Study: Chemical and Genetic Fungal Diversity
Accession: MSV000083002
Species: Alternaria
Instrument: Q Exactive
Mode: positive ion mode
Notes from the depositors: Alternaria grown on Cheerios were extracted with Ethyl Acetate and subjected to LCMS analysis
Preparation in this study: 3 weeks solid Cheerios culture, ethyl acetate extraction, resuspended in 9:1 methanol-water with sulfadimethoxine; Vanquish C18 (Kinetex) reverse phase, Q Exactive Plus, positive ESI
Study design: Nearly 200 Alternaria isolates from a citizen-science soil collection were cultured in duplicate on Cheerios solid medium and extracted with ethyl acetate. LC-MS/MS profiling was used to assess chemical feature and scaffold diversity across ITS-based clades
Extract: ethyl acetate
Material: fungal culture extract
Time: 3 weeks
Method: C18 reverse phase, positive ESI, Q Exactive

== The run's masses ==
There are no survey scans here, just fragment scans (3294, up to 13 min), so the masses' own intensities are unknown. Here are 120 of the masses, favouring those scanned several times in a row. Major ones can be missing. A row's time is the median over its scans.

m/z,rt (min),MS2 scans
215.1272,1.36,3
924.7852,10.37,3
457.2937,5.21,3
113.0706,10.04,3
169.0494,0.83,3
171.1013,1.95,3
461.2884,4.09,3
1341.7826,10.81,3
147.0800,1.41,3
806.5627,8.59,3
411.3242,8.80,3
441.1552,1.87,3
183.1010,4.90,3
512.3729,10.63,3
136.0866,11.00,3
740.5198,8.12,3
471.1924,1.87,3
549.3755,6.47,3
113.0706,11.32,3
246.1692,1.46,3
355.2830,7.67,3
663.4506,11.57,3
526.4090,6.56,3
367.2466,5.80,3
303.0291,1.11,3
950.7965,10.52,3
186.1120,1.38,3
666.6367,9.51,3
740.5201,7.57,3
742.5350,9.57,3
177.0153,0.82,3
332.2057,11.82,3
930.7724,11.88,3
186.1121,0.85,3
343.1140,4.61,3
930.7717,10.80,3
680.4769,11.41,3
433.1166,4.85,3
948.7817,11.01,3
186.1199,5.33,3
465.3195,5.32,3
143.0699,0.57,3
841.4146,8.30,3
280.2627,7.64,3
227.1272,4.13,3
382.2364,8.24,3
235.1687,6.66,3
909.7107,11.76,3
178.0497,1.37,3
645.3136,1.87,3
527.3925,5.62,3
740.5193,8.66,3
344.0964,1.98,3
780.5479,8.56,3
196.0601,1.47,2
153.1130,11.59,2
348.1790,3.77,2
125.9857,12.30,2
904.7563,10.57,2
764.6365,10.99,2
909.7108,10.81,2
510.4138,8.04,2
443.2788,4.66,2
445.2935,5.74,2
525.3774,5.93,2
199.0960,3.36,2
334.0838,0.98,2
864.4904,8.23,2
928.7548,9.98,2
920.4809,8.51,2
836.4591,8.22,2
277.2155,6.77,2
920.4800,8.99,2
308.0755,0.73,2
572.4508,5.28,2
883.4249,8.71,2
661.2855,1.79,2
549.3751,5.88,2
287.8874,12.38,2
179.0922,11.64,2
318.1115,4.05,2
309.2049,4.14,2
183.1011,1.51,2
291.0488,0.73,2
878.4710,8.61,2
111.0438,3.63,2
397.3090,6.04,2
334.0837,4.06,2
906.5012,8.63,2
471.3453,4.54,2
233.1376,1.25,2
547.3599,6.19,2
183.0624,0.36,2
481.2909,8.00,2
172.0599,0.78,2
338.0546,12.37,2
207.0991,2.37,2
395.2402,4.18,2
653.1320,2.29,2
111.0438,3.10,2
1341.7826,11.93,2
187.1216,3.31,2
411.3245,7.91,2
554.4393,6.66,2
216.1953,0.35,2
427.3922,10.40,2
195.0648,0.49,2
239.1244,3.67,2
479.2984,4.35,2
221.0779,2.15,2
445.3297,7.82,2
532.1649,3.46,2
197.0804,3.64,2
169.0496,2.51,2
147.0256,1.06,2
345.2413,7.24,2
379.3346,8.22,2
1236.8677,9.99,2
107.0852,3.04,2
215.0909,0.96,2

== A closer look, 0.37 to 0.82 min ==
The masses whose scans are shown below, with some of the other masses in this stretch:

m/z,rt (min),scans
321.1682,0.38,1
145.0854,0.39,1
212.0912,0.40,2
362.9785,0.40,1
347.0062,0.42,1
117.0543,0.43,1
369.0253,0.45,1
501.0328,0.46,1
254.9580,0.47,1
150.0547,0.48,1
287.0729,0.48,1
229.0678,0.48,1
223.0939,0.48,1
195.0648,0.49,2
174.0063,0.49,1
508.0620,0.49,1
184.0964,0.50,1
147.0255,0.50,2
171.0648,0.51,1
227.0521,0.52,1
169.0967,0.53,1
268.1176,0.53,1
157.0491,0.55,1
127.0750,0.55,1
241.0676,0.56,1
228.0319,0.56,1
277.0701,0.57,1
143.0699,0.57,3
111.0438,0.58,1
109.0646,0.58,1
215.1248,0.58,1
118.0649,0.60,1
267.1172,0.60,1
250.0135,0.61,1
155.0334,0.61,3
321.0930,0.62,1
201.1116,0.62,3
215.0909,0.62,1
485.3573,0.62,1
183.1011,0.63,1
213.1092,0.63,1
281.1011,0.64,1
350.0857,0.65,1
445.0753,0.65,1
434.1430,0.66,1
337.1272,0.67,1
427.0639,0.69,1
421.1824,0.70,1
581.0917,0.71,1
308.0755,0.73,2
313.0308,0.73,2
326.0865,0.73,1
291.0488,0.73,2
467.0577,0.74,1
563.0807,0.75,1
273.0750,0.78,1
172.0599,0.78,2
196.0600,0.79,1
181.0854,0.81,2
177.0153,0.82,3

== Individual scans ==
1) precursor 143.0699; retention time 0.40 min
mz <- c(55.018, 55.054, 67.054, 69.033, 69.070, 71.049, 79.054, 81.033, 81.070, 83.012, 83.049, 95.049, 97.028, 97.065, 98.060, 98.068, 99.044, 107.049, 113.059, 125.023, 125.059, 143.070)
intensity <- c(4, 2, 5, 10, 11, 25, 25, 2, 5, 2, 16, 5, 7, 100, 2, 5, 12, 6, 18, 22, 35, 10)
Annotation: Level 3: related to the [M+H-H2O]+ ion of Monomethyl glutaric acid, COC(=O)CCCC(=O)O, with +CH2 (+14.0157 Da). That gives C7H11O3+. The scaffold is a hypothesis.
Assigned peaks: 143.070 precursor; 125.059 C7H9O2+ (loss of H2O); 113.059 C6H9O2+ (loss of CH2O); 99.044 C5H7O2+ (loss of C2H4O); 97.065 C6H9O+ (loss of CH2O2); 95.049 C6H7O+ (loss of CH4O2); 83.049 C5H7O+ (loss of C2H4O2); 81.070 C6H9+ (loss of CH2O3); 81.033 C5H5O+ (loss of C2H6O2); 79.054 C6H7+ (loss of CH2O2 + H2O); 71.049 C4H7O+ (loss of C3H4O2); 69.070 C5H9+ (loss of C2H2O3); 69.033 C4H5O+ (loss of C3H6O2); 67.054 C5H7+ (loss of C2H4O3); 55.054 C4H7+ (loss of C3H4O3); 55.018 C3H3O+ (loss of C4H8O2)

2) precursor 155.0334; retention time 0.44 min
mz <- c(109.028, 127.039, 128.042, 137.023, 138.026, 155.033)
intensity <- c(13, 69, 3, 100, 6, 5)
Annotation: The ion is C7H7O4+.
Assigned peaks: 155.033 precursor; 137.023 C7H5O3+ (loss of H2O); 127.039 C6H7O3+ (loss of CO); 109.028 C6H5O2+ (loss of CH2O2)

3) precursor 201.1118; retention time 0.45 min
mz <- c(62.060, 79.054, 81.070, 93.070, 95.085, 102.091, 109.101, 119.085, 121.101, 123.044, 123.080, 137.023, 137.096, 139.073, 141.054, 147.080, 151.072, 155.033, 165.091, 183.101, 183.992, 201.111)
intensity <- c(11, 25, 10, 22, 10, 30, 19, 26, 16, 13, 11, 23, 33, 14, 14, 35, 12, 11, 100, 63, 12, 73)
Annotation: The ion is C10H17O4+.
Assigned peaks: 201.111 precursor; 183.101 C10H15O3+ (loss of H2O); 165.091 C10H13O2+ (loss of 2 H2O); 147.080 C10H11O+ (loss of 3 H2O); 141.054 C7H9O3+ (loss of C3H8O); 137.096 C9H13O+ (loss of CH2O2 + H2O); 123.080 C8H11O+ (loss of C2H6O3); 123.044 C7H7O2+; 119.085 C9H11+; 109.101 C8H13+ (loss of C2H4O4); 95.085 C7H11+; 93.070 C7H9+; 81.070 C6H9+; 79.054 C6H7+

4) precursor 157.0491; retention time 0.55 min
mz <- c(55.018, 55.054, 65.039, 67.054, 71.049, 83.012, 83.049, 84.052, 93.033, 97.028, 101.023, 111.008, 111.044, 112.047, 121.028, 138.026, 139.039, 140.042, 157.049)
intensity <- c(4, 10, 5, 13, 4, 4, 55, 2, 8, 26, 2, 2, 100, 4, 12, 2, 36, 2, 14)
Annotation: The ion is C7H9O4+.
Assigned peaks: 157.049 precursor; 139.039 C7H7O3+ (loss of H2O); 121.028 C7H5O2+ (loss of 2 H2O); 111.044 C6H7O2+ (loss of CH2O2); 97.028 C5H5O2+ (loss of C2H4O2); 93.033 C6H5O+ (loss of CH2O2 + H2O); 83.049 C5H7O+ (loss of C2H2O3); 71.049 C4H7O+ (loss of C3H2O3); 67.054 C5H7+ (loss of C2H2O4); 65.039 C5H5+ (loss of C2H4O4); 55.054 C4H7+

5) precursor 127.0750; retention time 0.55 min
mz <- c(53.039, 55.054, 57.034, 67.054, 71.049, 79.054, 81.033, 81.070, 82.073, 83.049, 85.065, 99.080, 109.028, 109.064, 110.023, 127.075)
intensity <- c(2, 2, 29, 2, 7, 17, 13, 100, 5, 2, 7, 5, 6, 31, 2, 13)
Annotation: The ion is C7H11O2+.
Assigned peaks: 127.075 precursor; 109.064 C7H9O+ (loss of H2O); 99.080 C6H11O+ (loss of CO); 85.065 C5H9O+ (loss of C2H2O); 81.070 C6H9+ (loss of CH2O2); 81.033 C5H5O+ (loss of C2H6O); 79.054 C6H7+ (loss of CH4O2); 71.049 C4H7O+ (loss of C3H4O); 57.034 C3H5O+ (loss of C4H6O)

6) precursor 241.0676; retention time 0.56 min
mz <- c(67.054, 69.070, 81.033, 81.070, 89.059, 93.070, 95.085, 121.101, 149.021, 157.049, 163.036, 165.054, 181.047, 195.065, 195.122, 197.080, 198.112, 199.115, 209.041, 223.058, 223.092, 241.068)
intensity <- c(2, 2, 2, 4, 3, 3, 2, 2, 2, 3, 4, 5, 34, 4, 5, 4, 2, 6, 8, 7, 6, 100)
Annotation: C9H14NaO6+; most likely C9H14O6 as [M+Na]+. No structure assigned.
Assigned peaks: 241.068 precursor; 209.041 C8H10NaO5+ (loss of CH4O); 181.047 C7H10NaO4+ (loss of C2H4O2); 165.054 C9H9O3+; 163.036 C7H8NaO3+ (loss of C2H6O3); 157.049 C7H9O4+ (loss of C2H5NaO2); 149.021 C6H6NaO3+ (loss of C3H8O3); 95.085 C7H11+; 93.070 C7H9+; 89.059 C4H9O2+; 81.070 C6H9+; 81.033 C5H5O+; 69.070 C5H9+; 67.054 C5H7+

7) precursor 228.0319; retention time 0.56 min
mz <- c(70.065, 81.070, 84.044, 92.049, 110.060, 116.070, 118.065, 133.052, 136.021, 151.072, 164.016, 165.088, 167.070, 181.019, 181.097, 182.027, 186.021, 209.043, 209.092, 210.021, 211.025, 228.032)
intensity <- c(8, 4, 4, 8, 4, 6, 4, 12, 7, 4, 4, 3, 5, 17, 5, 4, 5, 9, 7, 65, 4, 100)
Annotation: C9H10NO4S+; most likely C9H9NO4S as [M+H]+. No structure assigned.
Assigned peaks: 228.032 precursor; 210.021 C9H8NO3S+ (loss of H2O); 186.021 C7H8NO3S+ (loss of C2H2O); 182.027 C8H8NO2S+ (loss of CH2O2); 181.019 C8H7NO2S+•; 164.016 C8H6NOS+ (loss of CH2O2 + H2O); 136.021 C7H6NS+ (loss of C2H4O4); 133.052 C8H7NO+•; 118.065 C8H8N+; 110.060 C6H8NO+; 92.049 C6H6N+; 84.044 C4H6NO+; 81.070 C6H9+

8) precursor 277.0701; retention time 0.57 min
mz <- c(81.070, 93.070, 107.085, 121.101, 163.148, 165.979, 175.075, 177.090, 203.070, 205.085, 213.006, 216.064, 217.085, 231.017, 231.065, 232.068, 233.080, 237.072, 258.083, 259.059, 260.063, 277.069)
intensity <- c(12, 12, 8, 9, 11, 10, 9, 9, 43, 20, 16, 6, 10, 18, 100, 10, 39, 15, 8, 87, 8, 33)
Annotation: C14H13O6+; most likely C14H12O6 as [M+H]+. No structure assigned.
Assigned peaks: 277.069 precursor; 259.059 C14H11O5+ (loss of H2O); 233.080 C13H13O4+ (loss of CO2); 231.065 C13H11O4+ (loss of CH2O2); 205.085 C12H13O3+ (loss of C2O3); 203.070 C12H11O3+ (loss of C2H2O3); 177.090 C11H13O2+ (loss of C3O4); 175.075 C11H11O2+; 93.070 C7H9+; 81.070 C6H9+

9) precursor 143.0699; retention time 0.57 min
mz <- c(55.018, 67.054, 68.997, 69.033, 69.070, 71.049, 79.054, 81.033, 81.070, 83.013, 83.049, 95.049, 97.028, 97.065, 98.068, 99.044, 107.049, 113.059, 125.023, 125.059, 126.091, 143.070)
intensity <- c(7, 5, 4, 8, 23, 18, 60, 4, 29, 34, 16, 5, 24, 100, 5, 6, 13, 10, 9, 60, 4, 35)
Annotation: C7H11O3+; most likely C7H10O3 as [M+H]+. No structure assigned.
Assigned peaks: 143.070 precursor; 125.059 C7H9O2+ (loss of H2O); 113.059 C6H9O2+ (loss of CH2O); 107.049 C7H7O+ (loss of 2 H2O); 99.044 C5H7O2+ (loss of C2H4O); 97.065 C6H9O+ (loss of CH2O2); 97.028 C5H5O2+ (loss of C2H6O); 95.049 C6H7O+ (loss of CH4O2); 83.049 C5H7O+ (loss of C2H4O2); 83.013 C4H3O2+ (loss of C3H8O); 81.070 C6H9+ (loss of CH2O3); 81.033 C5H5O+ (loss of C2H6O2); 79.054 C6H7+ (loss of CH2O2 + H2O); 71.049 C4H7O+ (loss of C3H4O2); 69.070 C5H9+ (loss of C2H2O3); 69.033 C4H5O+ (loss of C3H6O2); 67.054 C5H7+ (loss of C2H4O3); 55.018 C3H3O+ (loss of C4H8O2)

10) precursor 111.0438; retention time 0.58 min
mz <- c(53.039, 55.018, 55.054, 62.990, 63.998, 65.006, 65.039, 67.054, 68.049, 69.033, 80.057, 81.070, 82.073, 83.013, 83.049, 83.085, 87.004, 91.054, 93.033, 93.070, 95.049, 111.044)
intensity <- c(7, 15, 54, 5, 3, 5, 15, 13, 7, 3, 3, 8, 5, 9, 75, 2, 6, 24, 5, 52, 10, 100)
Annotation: C6H7O2+; most likely C6H6O2 as [M+H]+. No structure assigned.
Possible structures for C6H6O2 [M+H]+ (probability): Resorcinol, Oc1cccc(O)c1 0.11; Hydroquinone, Oc1ccc(O)cc1 0.06; something else 0.83
Assigned peaks: 111.044 precursor; 93.033 C6H5O+ (loss of H2O); 83.049 C5H7O+ (loss of CO); 83.013 C4H3O2+ (loss of C2H4); 69.033 C4H5O+ (loss of C2H2O); 67.054 C5H7+ (loss of CO2); 65.039 C5H5+ (loss of CH2O2); 55.054 C4H7+ (loss of C2O2); 55.018 C3H3O+ (loss of C3H4O); 53.039 C4H5+ (loss of C2H2O2)

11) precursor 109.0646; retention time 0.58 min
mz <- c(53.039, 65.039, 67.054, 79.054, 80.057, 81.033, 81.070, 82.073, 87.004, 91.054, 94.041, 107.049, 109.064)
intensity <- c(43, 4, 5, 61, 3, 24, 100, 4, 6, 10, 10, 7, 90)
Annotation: The ion is C7H9O+. Possibly formed in the source.
Assigned peaks: 109.064 precursor; 91.054 C7H7+ (loss of H2O); 81.070 C6H9+ (loss of CO); 81.033 C5H5O+ (loss of C2H4); 79.054 C6H7+ (loss of CH2O); 67.054 C5H7+ (loss of C2H2O); 53.039 C4H5+ (loss of C3H4O)

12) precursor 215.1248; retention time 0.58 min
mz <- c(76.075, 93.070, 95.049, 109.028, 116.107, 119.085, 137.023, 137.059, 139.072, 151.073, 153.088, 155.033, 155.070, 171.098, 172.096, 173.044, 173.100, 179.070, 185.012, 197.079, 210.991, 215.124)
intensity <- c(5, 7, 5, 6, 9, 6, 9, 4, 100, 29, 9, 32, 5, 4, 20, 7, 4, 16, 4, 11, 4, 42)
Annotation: [M+H]+ of C7H14N6O2; best candidate, uncertain: 2-N,4-N-bis(methoxymethyl)-1,3,5-triazine-2,4,6-triamine, COCNc1nc(N)nc(NCOC)n1. A better scan would help confirm this.
Possible structures for C7H14N6O2 [M+H]+ (probability): 2-N,4-N-bis(methoxymethyl)-1,3,5-triazine-2,4,6-triamine, COCNc1nc(N)nc(NCOC)n1 0.61; 2-N,2-N-bis(methoxymethyl)-1,3,5-triazine-2,4,6-triamine, COCN(COC)c1nc(N)nc(N)n1 0.09; something else 0.30
Assigned peaks: 215.124 precursor; 76.075 C3H10NO+

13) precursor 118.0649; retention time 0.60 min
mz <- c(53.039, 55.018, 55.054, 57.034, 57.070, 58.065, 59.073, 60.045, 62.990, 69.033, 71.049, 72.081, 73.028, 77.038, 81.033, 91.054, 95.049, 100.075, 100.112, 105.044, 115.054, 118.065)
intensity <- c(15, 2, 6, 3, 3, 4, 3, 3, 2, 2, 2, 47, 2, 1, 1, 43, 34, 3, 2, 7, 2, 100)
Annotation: Tentative composition C8H8N+.

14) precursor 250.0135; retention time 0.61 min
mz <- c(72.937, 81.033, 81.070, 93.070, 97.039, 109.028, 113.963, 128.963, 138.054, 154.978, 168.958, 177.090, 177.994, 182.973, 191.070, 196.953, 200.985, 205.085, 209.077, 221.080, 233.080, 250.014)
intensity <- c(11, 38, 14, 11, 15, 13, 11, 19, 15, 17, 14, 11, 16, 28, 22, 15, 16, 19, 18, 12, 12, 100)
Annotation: Appears at about the same time as scan 7, and together they fit one molecule, C9H9NO4S, as [M+H]+ there and [M+Na]+ here. So this ion is probably C9H9NNaO4S+.

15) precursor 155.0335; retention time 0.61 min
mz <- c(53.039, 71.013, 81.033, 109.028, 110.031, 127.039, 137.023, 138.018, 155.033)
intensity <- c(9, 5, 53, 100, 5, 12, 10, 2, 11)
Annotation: The ion is C7H7O4+.
Assigned peaks: 155.033 precursor; 137.023 C7H5O3+ (loss of H2O); 127.039 C6H7O3+ (loss of CO); 109.028 C6H5O2+ (loss of CH2O2); 81.033 C5H5O+ (loss of C2H2O3); 71.013 C3H3O2+ (loss of C4H4O2); 53.039 C4H5+

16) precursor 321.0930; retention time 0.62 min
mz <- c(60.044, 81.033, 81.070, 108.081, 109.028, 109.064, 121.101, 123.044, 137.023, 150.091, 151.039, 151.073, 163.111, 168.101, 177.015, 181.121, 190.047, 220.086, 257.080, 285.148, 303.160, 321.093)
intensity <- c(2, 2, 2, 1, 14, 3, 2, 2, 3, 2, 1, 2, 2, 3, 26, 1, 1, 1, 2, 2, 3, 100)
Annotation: Tentative composition C14H18NaO7+.
Assigned peaks: 321.093 precursor; 181.121 C11H17O2+; 177.015 C7H6NaO4+; 163.111 C11H15O+; 151.073 C7H12NaO2+; 151.039 C8H7O3+; 137.023 C7H5O3+; 123.044 C7H7O2+; 109.064 C7H9O+; 109.028 C6H5O2+; 81.070 C6H9+; 81.033 C5H5O+

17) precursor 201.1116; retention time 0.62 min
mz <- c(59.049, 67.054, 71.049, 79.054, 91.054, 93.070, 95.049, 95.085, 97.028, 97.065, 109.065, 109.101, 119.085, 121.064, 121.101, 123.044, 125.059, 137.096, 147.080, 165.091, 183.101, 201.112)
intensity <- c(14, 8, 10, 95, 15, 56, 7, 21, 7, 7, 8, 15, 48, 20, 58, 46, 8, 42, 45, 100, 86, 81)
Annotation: C10H17O4+; most likely C10H16O4 as [M+H]+. No structure assigned.
Assigned peaks: 201.112 precursor; 183.101 C10H15O3+ (loss of H2O); 165.091 C10H13O2+ (loss of 2 H2O); 147.080 C10H11O+ (loss of 3 H2O); 137.096 C9H13O+ (loss of CH2O2 + H2O); 125.059 C7H9O2+ (loss of C3H8O2); 123.044 C7H7O2+; 121.064 C8H9O+; 119.085 C9H11+; 109.101 C8H13+ (loss of C2H4O4); 109.065 C7H9O+ (loss of C3H8O3); 97.065 C6H9O+; 97.028 C5H5O2+; 95.085 C7H11+; 95.049 C6H7O+; 93.070 C7H9+; 91.054 C7H7+; 79.054 C6H7+; 71.049 C4H7O+; 67.054 C5H7+; 59.049 C3H7O+

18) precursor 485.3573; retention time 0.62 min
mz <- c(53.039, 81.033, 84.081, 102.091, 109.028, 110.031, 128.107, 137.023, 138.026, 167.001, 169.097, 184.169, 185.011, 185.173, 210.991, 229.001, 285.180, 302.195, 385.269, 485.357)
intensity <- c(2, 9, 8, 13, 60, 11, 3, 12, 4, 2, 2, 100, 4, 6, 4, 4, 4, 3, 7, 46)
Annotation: Tentative composition C26H49N2O6+. A better scan would help confirm this.
Possible structures for C26H48N2O6 [M+H]+ (probability): CC(O)N1C(C)(C)CC(OC(=O)CCC(=O)OC2CC(C)(C)N(C(C)O)C(C)(C)C2)CC1(C)C 0.17; CC1(C)CC(OC(=O)CCC(=O)OC2CC(C)(C)N(CCO)C(C)(C)C2)CC(C)(C)N1CCO 0.07; CCON1C(C)(C)CC(OC(=O)CCC(=O)OC2CC(C)(C)N(OCC)C(C)(C)C2)CC1(C)C 0.06; something else 0.70
Assigned peaks: 485.357 precursor; 385.269 C20H37N2O5+; 285.180 C14H25N2O4+; 184.169 C11H22NO+; 137.023 C7H5O3+; 109.028 C6H5O2+; 102.091 C5H12NO+; 84.081 C5H10N+; 81.033 C5H5O+

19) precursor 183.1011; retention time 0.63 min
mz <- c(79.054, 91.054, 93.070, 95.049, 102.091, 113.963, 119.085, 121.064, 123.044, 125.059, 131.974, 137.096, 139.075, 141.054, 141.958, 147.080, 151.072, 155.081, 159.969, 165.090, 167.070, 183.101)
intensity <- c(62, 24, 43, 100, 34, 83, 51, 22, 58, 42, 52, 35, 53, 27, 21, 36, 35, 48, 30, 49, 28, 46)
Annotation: The ion is C10H15O3+.
Assigned peaks: 183.101 precursor; 167.070 C9H11O3+ (loss of CH4); 165.090 C10H13O2+ (loss of H2O); 147.080 C10H11O+ (loss of 2 H2O); 141.054 C7H9O3+ (loss of C3H6); 139.075 C8H11O2+ (loss of C2H4O); 137.096 C9H13O+ (loss of CH2O2); 125.059 C7H9O2+ (loss of C3H6O); 123.044 C7H7O2+ (loss of C3H8O); 121.064 C8H9O+ (loss of C2H6O2); 119.085 C9H11+ (loss of CH2O2 + H2O); 95.049 C6H7O+ (loss of C4H8O2); 93.070 C7H9+ (loss of C3H6O3); 91.054 C7H7+ (loss of C3H8O3); 79.054 C6H7+

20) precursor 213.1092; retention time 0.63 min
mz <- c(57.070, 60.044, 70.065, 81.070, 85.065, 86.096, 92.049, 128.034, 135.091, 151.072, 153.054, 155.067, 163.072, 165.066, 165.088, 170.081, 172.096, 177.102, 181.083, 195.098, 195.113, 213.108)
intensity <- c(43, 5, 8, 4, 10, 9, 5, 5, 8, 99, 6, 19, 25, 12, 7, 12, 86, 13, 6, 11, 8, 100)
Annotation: Precursor loses H2O to 195.098. By mass alone: 172.096 C8H14NO3+, 170.081 C8H12NO3+, 153.054 C8H9O3+, 135.091 C8H11N2+, 92.049 C6H6N+, 85.065 C5H9O+, 70.065 C4H8N+, 57.070 C4H9+. No confident formula. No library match.

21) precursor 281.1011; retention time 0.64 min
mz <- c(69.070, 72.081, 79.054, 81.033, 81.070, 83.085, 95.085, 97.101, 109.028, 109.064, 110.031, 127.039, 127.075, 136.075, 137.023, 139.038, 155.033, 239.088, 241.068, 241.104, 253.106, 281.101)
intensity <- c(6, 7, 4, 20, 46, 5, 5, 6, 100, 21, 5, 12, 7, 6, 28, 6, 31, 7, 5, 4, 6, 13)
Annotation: Tentative composition C14H17O6+.
Possible structures for C14H16O6 [M+H]+ (probability): applanatumol Z, COC(=O)C1CCC(O)C1C(=O)c1cc(O)ccc1O 0.12; CC1CCC(=O)C=CC(=O)OC(C)C(=O)C=CC(=O)O1 0.09; 4-prop-2-enoyloxybutyl 2,5-dihydroxybenzoate, C=CC(=O)OCCCCOC(=O)c1cc(O)ccc1O 0.06; something else 0.73
Assigned peaks: 281.101 precursor; 253.106 C13H17O5+ (loss of CO); 155.033 C7H7O4+; 139.038 C7H7O3+; 137.023 C7H5O3+; 127.075 C7H11O2+; 127.039 C6H7O3+; 109.064 C7H9O+; 109.028 C6H5O2+; 97.101 C7H13+; 95.085 C7H11+; 83.085 C6H11+; 81.070 C6H9+; 81.033 C5H5O+; 79.054 C6H7+; 69.070 C5H9+

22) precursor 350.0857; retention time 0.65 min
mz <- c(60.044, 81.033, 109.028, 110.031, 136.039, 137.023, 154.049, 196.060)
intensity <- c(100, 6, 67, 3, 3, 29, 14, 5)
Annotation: Tentative composition C16H16NO8+.
Assigned peaks: 196.060 C9H10NO4+; 154.049 C7H8NO3+; 137.023 C7H5O3+; 109.028 C6H5O2+; 81.033 C5H5O+; 60.044 C2H6NO+

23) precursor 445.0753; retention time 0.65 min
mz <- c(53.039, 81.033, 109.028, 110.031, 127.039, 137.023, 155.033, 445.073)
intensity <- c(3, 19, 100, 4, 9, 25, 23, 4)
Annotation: By mass alone: 155.033 C7H7O4+, 127.039 C6H7O3+, 109.028 C6H5O2+, 81.033 C5H5O+. Candidate ion formulas, none certain: C13H23N2O11P2+, score 0.20. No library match.

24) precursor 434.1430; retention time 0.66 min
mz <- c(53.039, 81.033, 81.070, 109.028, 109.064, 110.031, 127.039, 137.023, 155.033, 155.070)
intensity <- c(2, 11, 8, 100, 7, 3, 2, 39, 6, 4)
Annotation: C21H24NO9+; most likely C21H20O9 as [M+NH4]+. No structure assigned.
Assigned peaks: 155.033 C7H7O4+; 137.023 C7H5O3+; 109.064 C7H9O+; 109.028 C6H5O2+; 81.070 C6H9+; 81.033 C5H5O+

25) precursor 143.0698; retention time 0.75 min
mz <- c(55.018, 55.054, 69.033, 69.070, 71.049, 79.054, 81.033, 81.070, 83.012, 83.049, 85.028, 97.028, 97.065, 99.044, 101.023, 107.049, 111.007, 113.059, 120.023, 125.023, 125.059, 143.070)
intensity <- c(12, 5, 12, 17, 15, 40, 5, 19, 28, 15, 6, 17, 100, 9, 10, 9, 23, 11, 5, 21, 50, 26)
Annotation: The ion is C7H11O3+.
Assigned peaks: 143.070 precursor; 125.059 C7H9O2+ (loss of H2O); 113.059 C6H9O2+ (loss of CH2O); 107.049 C7H7O+ (loss of 2 H2O); 101.023 C4H5O3+ (loss of C3H6); 99.044 C5H7O2+ (loss of C2H4O); 97.065 C6H9O+ (loss of CH2O2); 97.028 C5H5O2+ (loss of C2H6O); 85.028 C4H5O2+ (loss of C3H6O); 83.049 C5H7O+ (loss of C2H4O2); 83.012 C4H3O2+ (loss of C3H8O); 81.070 C6H9+ (loss of CH2O3); 81.033 C5H5O+ (loss of C2H6O2); 79.054 C6H7+ (loss of CH2O2 + H2O); 71.049 C4H7O+ (loss of C3H4O2); 69.070 C5H9+ (loss of C2H2O3); 69.033 C4H5O+ (loss of C3H6O2); 55.054 C4H7+ (loss of C3H4O3); 55.018 C3H3O+ (loss of C4H8O2)

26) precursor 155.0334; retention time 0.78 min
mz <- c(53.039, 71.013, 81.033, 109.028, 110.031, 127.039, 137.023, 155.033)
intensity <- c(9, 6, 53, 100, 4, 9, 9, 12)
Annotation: The ion is C7H7O4+.
Assigned peaks: 155.033 precursor; 137.023 C7H5O3+ (loss of H2O); 127.039 C6H7O3+ (loss of CO); 109.028 C6H5O2+ (loss of CH2O2); 81.033 C5H5O+ (loss of C2H2O3); 71.013 C3H3O2+ (loss of C4H4O2); 53.039 C4H5+

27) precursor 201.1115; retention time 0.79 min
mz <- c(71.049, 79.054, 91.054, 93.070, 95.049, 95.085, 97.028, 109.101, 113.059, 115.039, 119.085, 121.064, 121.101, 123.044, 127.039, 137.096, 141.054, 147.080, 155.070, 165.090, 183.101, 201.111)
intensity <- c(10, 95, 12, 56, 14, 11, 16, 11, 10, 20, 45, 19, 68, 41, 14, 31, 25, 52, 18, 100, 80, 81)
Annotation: The ion is C10H17O4+.
Assigned peaks: 201.111 precursor; 183.101 C10H15O3+ (loss of H2O); 165.090 C10H13O2+ (loss of 2 H2O); 155.070 C8H11O3+ (loss of C2H6O); 147.080 C10H11O+ (loss of 3 H2O); 141.054 C7H9O3+ (loss of C3H8O); 137.096 C9H13O+ (loss of CH2O2 + H2O); 127.039 C6H7O3+ (loss of C4H10O); 123.044 C7H7O2+; 121.064 C8H9O+; 119.085 C9H11+; 115.039 C5H7O3+ (loss of C5H10O); 113.059 C6H9O2+ (loss of C4H8O2); 109.101 C8H13+ (loss of C2H4O4); 97.028 C5H5O2+; 95.085 C7H11+; 95.049 C6H7O+; 93.070 C7H9+; 91.054 C7H7+; 79.054 C6H7+; 71.049 C4H7O+

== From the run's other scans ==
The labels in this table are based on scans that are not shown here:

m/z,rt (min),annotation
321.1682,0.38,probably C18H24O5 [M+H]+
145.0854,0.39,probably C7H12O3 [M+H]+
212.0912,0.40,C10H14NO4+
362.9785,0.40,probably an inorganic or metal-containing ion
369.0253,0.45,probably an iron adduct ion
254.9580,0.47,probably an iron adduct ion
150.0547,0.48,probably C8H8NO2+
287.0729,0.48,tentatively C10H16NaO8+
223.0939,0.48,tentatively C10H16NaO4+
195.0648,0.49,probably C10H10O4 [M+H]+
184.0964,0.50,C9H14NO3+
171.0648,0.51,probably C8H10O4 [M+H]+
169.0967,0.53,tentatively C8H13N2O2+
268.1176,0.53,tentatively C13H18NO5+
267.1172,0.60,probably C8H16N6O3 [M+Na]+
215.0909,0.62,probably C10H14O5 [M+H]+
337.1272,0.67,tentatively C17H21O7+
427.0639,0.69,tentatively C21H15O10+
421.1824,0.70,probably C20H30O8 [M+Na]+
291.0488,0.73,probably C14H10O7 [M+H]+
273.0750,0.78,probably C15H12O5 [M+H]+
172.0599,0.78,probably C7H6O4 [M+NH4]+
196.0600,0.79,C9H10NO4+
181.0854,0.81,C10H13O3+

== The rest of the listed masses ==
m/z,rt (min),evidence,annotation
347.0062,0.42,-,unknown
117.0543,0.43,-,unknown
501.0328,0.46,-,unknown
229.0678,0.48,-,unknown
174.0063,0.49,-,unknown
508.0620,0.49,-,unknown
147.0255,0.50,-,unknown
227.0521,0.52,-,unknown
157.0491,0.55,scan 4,C7H9O4+
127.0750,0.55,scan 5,C7H11O2+
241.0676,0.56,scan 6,probably C9H14O6 [M+Na]+
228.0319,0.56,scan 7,probably C9H9NO4S [M+H]+
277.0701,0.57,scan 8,probably C14H12O6 [M+H]+
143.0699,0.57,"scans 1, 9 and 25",probably C7H10O3 [M+H]+
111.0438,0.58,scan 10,probably C6H6O2 [M+H]+
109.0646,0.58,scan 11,C7H9O+
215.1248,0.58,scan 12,"tentatively 2-N,4-N-bis(methoxymethyl)-1,3,5-triazine-2,4,6-triamine, C7H14N6O2 [M+H]+, usually a lab contaminant"
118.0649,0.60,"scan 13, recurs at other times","tentatively C8H8N+ (perhaps background, or a peak's tail)"
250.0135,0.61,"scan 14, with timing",probably [M+Na]+ of the molecule that gives 228.0319 (C9H9NO4S)
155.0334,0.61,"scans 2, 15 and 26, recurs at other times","C7H7O4+ (perhaps background, or a peak's tail)"
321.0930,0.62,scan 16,tentatively C14H18NaO7+
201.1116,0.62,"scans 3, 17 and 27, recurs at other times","probably C10H16O4 [M+H]+ (perhaps background, or a peak's tail)"
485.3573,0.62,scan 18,tentatively C26H49N2O6+
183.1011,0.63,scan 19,C10H15O3+
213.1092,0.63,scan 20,unknown
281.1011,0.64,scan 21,tentatively C14H17O6+
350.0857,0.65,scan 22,tentatively C16H16NO8+
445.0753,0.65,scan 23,unknown
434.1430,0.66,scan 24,probably C21H20O9 [M+NH4]+
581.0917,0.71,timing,probably [2M+H]+ of the molecule that gives 291.0488 (C14H10O7)
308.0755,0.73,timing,probably [M+NH4]+ of the molecule that gives 291.0488 (C14H10O7)
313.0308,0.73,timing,probably [M+Na]+ of the molecule that gives 291.0488 (C14H10O7)
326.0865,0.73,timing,probably [2M+NH4]+ of the molecule that gives 172.0599 (C7H6O4)
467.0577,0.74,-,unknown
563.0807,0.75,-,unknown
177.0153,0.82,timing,probably [M+Na]+ of the molecule that gives 172.0599 (C7H6O4)

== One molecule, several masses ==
- At 0.56 min, 2 masses probably come from one molecule, C9H9NO4S: 228.0319 [M+H]+ and 250.0135 [M+Na]+.
- At 0.73 min, 4 masses probably come from one molecule, C14H10O7: 291.0488 [M+H]+, 313.0308 [M+Na]+, 308.0755 [M+NH4]+ and 581.0917 [2M+H]+.
- At 0.78 min, 3 masses probably come from one molecule, C7H6O4: 172.0599 [M+NH4]+, 177.0153 [M+Na]+ and 326.0865 [2M+NH4]+.